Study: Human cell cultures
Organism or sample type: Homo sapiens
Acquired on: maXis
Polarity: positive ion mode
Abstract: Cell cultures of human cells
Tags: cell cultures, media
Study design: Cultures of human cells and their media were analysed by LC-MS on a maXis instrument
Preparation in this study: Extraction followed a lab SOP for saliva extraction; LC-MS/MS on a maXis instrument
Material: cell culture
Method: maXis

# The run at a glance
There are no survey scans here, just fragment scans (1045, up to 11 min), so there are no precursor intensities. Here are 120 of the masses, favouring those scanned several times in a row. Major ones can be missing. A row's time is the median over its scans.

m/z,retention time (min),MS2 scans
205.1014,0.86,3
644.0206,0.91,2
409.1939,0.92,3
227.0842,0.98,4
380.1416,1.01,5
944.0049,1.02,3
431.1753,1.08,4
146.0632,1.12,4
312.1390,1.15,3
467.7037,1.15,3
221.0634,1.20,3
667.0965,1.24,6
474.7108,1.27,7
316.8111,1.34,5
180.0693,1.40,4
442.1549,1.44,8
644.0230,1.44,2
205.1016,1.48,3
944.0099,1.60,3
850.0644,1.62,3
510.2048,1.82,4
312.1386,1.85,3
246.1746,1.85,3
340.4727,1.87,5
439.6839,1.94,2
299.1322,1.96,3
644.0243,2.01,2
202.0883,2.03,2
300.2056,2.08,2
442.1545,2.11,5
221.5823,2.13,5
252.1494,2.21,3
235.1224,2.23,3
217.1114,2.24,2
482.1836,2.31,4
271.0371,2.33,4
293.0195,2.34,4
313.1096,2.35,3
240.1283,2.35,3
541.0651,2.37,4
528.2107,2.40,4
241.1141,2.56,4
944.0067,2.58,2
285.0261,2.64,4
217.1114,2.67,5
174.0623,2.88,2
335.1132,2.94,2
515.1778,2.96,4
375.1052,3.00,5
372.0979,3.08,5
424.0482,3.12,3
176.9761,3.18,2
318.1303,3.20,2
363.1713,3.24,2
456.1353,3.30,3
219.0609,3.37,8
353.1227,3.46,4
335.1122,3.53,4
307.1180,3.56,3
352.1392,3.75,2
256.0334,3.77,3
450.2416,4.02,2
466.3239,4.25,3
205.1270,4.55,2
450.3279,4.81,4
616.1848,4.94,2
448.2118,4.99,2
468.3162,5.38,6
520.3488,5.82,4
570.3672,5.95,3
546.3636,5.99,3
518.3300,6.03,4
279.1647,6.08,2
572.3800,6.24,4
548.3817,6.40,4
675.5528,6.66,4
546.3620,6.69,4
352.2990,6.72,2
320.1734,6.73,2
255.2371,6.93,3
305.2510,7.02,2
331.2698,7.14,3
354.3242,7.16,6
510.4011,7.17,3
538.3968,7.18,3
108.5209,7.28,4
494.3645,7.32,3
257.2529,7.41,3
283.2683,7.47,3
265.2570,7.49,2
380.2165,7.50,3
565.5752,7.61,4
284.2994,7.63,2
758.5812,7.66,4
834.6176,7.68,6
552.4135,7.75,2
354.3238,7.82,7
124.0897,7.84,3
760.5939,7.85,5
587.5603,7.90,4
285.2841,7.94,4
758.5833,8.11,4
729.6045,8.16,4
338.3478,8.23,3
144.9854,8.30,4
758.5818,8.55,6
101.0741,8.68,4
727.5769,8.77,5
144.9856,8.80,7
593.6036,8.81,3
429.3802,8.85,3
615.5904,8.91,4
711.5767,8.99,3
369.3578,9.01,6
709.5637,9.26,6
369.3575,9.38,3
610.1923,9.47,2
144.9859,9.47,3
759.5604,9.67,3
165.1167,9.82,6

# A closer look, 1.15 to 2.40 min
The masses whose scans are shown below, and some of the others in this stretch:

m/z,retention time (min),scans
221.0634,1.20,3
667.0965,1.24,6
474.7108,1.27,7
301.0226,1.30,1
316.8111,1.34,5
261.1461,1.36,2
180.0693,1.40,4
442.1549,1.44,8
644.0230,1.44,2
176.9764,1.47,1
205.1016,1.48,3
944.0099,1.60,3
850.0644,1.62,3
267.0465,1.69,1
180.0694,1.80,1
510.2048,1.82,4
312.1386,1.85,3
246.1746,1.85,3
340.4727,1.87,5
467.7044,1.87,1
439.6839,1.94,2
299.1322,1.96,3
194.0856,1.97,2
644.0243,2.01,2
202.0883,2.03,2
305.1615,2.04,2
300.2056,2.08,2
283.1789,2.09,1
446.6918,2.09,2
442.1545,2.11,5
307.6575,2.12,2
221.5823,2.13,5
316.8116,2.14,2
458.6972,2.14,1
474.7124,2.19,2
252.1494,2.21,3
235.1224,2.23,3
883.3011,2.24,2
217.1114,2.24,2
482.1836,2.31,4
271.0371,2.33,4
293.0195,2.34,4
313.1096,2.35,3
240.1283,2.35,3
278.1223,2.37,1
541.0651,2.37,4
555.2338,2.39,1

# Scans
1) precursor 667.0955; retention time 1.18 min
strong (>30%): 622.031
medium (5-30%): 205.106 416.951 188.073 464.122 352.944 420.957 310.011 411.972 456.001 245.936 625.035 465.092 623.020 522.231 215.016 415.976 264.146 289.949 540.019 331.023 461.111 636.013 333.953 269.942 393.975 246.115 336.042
Mass differences fit C2H7N to 622.031. Formula: undetermined. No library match.

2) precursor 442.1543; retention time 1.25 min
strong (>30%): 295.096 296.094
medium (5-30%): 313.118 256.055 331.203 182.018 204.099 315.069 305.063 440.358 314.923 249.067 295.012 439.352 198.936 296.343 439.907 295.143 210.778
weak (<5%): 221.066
Tentatively folic acid, Nc1nc(=O)c2nc(CNc3ccc(C(=O)NC(CCC(=O)O)C(=O)O)cc3)cnc2[nH]1 (C19H19N7O6, [M+H]+). This scan alone may not settle the call. (p = 0.51).
Annotated peaks:
  m/z 249.067 C15H9N2O2+
  m/z 256.055 C9H10N3O6+
  m/z 305.063 C11H9N6O5+
Possible structures for C19H19N7O6 [M+H]+ (probability):
  0.51 folic acid, Nc1nc(=O)c2nc(CNc3ccc(C(=O)NC(CCC(=O)O)C(=O)O)cc3)cnc2[nH]1
  0.49 something else

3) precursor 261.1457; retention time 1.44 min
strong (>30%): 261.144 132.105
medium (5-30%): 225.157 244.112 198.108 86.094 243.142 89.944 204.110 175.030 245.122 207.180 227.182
Best ion formula, uncertain: C11H21N2O5+. This scan alone may not settle the call. Much of the strong signal is not assigned to this ion.

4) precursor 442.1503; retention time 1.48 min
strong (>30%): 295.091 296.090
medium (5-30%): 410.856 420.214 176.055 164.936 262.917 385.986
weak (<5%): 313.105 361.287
Tentatively folic acid, Nc1nc(=O)c2nc(CNc3ccc(C(=O)NC(CCC(=O)O)C(=O)O)cc3)cnc2[nH]1 (C19H19N7O6, [M+H]+). (p = 0.62). Likely class: Carboxylic acids and derivatives.
Annotated peaks:
  m/z 295.091 C13H15N2O6+
  m/z 296.090 C13H10N7O2+
Possible structures for C19H19N7O6 [M+H]+ (probability):
  0.62 folic acid, Nc1nc(=O)c2nc(CNc3ccc(C(=O)NC(CCC(=O)O)C(=O)O)cc3)cnc2[nH]1
  0.38 something else

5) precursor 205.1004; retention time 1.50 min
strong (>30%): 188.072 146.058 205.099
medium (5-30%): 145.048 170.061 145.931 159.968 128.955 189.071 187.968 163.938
Ion C11H13N2O2+, likely [M+H]+ of C11H12N2O2; structure open.

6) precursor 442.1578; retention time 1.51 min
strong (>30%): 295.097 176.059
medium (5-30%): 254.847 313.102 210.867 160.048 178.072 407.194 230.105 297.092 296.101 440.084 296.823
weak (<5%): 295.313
Formula: undetermined. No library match.

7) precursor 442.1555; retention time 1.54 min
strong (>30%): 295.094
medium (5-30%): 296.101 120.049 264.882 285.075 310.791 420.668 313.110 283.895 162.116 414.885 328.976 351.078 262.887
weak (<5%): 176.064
Tentatively folic acid, Nc1nc(=O)c2nc(CNc3ccc(C(=O)NC(CCC(=O)O)C(=O)O)cc3)cnc2[nH]1 (C19H19N7O6, [M+H]+). This scan alone may not settle the call. (p = 0.53).
Annotated peaks:
  m/z 296.101 C11H14N5O5+
  m/z 351.078 C17H11N4O5+
Possible structures for C19H19N7O6 [M+H]+ (probability):
  0.53 folic acid, Nc1nc(=O)c2nc(CNc3ccc(C(=O)NC(CCC(=O)O)C(=O)O)cc3)cnc2[nH]1
  0.47 something else

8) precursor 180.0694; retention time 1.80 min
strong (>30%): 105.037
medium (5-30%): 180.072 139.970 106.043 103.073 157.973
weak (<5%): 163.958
Mass differences fit C2H5NO2 to 105.037. Candidate ion formulas, none certain: C6H14NO3S+, score 0.37. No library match.

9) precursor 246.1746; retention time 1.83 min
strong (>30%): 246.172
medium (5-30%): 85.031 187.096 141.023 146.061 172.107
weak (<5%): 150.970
Best ion formula, uncertain: C12H24NO4+. This scan alone may not settle the call.

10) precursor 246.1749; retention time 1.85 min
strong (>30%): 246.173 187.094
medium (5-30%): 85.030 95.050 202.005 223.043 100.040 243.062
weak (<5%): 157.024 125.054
Formula: undetermined. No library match.

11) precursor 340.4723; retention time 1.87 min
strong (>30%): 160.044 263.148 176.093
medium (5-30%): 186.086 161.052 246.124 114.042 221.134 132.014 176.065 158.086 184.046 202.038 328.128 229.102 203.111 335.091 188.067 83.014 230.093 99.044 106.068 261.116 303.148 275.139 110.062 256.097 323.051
Small ions: 110.062 C6H8NO+, 83.014 C4H3O2+. Formula: undetermined. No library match.

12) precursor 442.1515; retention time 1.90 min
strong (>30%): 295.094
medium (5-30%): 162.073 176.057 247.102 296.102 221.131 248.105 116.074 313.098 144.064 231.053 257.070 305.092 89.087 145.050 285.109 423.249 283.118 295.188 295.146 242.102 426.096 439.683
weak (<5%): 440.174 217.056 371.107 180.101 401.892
[M+H]+ of C19H19N7O6, probably folic acid, Nc1nc(=O)c2nc(CNc3ccc(C(=O)NC(CCC(=O)O)C(=O)O)cc3)cnc2[nH]1. (p = 0.81).
Annotated peaks:
  m/z 231.053 C10H7N4O3+
  m/z 371.107 C16H15N6O5+
Possible structures for C19H19N7O6 [M+H]+ (probability):
  0.81 folic acid, Nc1nc(=O)c2nc(CNc3ccc(C(=O)NC(CCC(=O)O)C(=O)O)cc3)cnc2[nH]1
  0.19 something else

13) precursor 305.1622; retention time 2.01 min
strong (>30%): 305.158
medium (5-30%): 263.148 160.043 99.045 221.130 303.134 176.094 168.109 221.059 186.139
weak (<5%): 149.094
Best ion formula, uncertain: C12H26NaO7+. This ion alone may not settle the call.

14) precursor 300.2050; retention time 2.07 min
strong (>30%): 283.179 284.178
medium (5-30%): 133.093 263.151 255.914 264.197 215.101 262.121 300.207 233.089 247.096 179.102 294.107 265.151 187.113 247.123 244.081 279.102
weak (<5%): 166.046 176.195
Best ion formula, uncertain: C12H30NO7+. This scan alone may not settle the call. Much of the strong signal is not assigned to this ion.

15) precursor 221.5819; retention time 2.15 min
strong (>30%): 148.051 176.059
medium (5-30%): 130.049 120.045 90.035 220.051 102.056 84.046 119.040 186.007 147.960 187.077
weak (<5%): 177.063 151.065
Formula: undetermined. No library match.

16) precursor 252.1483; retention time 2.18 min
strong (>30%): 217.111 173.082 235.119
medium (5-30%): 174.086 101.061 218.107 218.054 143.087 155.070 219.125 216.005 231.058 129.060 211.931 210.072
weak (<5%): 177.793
Best ion formula, uncertain: C10H22NO6+. This ion alone may not settle the call.

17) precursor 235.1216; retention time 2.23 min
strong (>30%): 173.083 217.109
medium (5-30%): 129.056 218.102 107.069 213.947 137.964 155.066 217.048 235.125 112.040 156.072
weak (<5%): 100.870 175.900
Ion C10H19O6+, likely [M+H]+ of C10H18O6; structure open. This scan alone may not settle the call. (p = 0.88).
Annotated peaks:
  m/z 107.069 C4H11O3+
  m/z 129.056 C6H9O3+
  m/z 173.083 C8H13O4+
  m/z 217.109 C10H17O5+
Possible structures for C10H18O6 [M+H]+ (probability):
  0.21 bis(2-hydroxyethyl) hexanedioate, O=C(CCCCC(=O)OCCO)OCCO
  0.11 6-[2-(2-hydroxyethoxy)ethoxy]-6-oxohexanoic acid, O=C(O)CCCCC(=O)OCCOCCO
  0.68 something else

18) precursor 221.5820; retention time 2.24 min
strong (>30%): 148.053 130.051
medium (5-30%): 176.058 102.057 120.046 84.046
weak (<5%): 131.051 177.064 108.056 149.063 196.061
Formula: undetermined. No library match.

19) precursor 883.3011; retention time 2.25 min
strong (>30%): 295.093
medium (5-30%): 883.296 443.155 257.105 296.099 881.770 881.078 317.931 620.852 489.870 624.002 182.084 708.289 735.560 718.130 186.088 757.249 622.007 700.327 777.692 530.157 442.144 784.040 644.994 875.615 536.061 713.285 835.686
Tentatively folic acid, Nc1nc(=O)c2nc(CNc3ccc(C(=O)NC(CCC(=O)O)C(=O)O)cc3)cnc2[nH]1 (C19H19N7O6, [2M+H]+). This ion alone may not settle the call. (p = 0.67).
Annotated peaks:
  m/z 182.084 C9H12NO3+
  m/z 186.088 C7H12N3O3+
  m/z 883.296 C38H39N14O12+ (precursor)

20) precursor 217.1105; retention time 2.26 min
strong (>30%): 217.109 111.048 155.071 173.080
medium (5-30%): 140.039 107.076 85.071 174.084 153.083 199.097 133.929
Best ion formula, uncertain: C10H17O5+. This scan alone may not settle the call.

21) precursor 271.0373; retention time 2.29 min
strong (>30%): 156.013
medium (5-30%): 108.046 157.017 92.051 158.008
[M+H]+ of C9H10N4O2S2, probably sulfamethizole, Cc1nnc(NS(=O)(=O)c2ccc(N)cc2)s1. (p = 0.72).
Annotated peaks:
  m/z 108.046 C6H6NO+
  m/z 156.013 C6H6NO2S+ from *S(=O)(=O)c1ccc(N)cc1
  m/z 158.008 C6H8NS2+
Possible structures for C9H10N4O2S2 [M+H]+ (probability):
  0.72 sulfamethizole, Cc1nnc(NS(=O)(=O)c2ccc(N)cc2)s1
  0.28 something else

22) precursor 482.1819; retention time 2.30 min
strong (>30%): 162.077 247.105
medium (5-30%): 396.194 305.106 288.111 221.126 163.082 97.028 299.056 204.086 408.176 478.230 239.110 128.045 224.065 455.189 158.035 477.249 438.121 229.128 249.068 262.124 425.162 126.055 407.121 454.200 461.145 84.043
Candidate ion formulas, none certain: C24H29NNaO8+, score 0.08. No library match.

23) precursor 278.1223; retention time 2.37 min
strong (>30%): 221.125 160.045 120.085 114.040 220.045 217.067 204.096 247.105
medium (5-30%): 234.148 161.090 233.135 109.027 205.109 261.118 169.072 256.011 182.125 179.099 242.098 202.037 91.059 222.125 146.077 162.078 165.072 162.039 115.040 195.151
Candidate ion formulas, none certain: C15H20NO2S+, score 0.34. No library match.

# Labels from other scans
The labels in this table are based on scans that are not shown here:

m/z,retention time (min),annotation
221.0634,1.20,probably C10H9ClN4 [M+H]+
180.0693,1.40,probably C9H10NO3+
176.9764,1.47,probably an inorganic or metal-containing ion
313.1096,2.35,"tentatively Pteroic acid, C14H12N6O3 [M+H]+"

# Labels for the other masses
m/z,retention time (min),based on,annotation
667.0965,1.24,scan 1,unknown
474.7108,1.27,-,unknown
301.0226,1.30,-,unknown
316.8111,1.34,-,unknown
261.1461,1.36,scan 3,tentatively C11H21N2O5+ (the spectrum may be mixed)
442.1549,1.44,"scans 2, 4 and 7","tentatively folic acid, C19H19N7O6 [M+H]+"
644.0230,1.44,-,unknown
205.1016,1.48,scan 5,probably C11H12N2O2 [M+H]+
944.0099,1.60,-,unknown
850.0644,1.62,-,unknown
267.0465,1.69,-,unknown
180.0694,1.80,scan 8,unknown
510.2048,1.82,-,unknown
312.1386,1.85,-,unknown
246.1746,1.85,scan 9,tentatively C12H24NO4+
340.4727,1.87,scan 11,unknown
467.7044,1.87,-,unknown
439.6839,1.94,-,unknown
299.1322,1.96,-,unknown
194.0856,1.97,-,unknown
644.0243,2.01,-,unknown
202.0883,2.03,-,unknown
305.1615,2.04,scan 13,tentatively C12H26NaO7+
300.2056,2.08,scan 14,tentatively C12H30NO7+ (the spectrum may be mixed)
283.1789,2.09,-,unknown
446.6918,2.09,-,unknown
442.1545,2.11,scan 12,"likely folic acid, C19H19N7O6 [M+H]+"
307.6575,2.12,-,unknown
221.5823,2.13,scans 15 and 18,unknown
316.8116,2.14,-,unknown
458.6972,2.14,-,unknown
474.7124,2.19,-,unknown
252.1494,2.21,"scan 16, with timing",probably [M+NH4]+ of the molecule that gives 235.1224 (C10H18O6)
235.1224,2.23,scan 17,probably C10H18O6 [M+H]+
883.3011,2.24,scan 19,"tentatively folic acid, C19H19N7O6 [2M+H]+"
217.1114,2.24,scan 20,tentatively C10H17O5+
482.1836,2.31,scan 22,unknown
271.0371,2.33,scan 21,"likely sulfamethizole, C9H10N4O2S2 [M+H]+, often an added standard"
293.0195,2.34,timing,"probably [M+Na]+ of the molecule that gives 271.0371 (likely sulfamethizole), often an added standard"
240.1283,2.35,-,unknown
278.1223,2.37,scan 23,unknown
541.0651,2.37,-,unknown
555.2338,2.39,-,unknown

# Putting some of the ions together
- At 2.23 min, 2 masses probably come from one molecule, C10H18O6: 235.1224 [M+H]+ and 252.1494 [M+NH4]+.
- At 2.33 min, 2 masses probably come from one molecule, likely sulfamethizole (C9H10N4O2S2), often an added standard: 271.0371 [M+H]+ and 293.0195 [M+Na]+.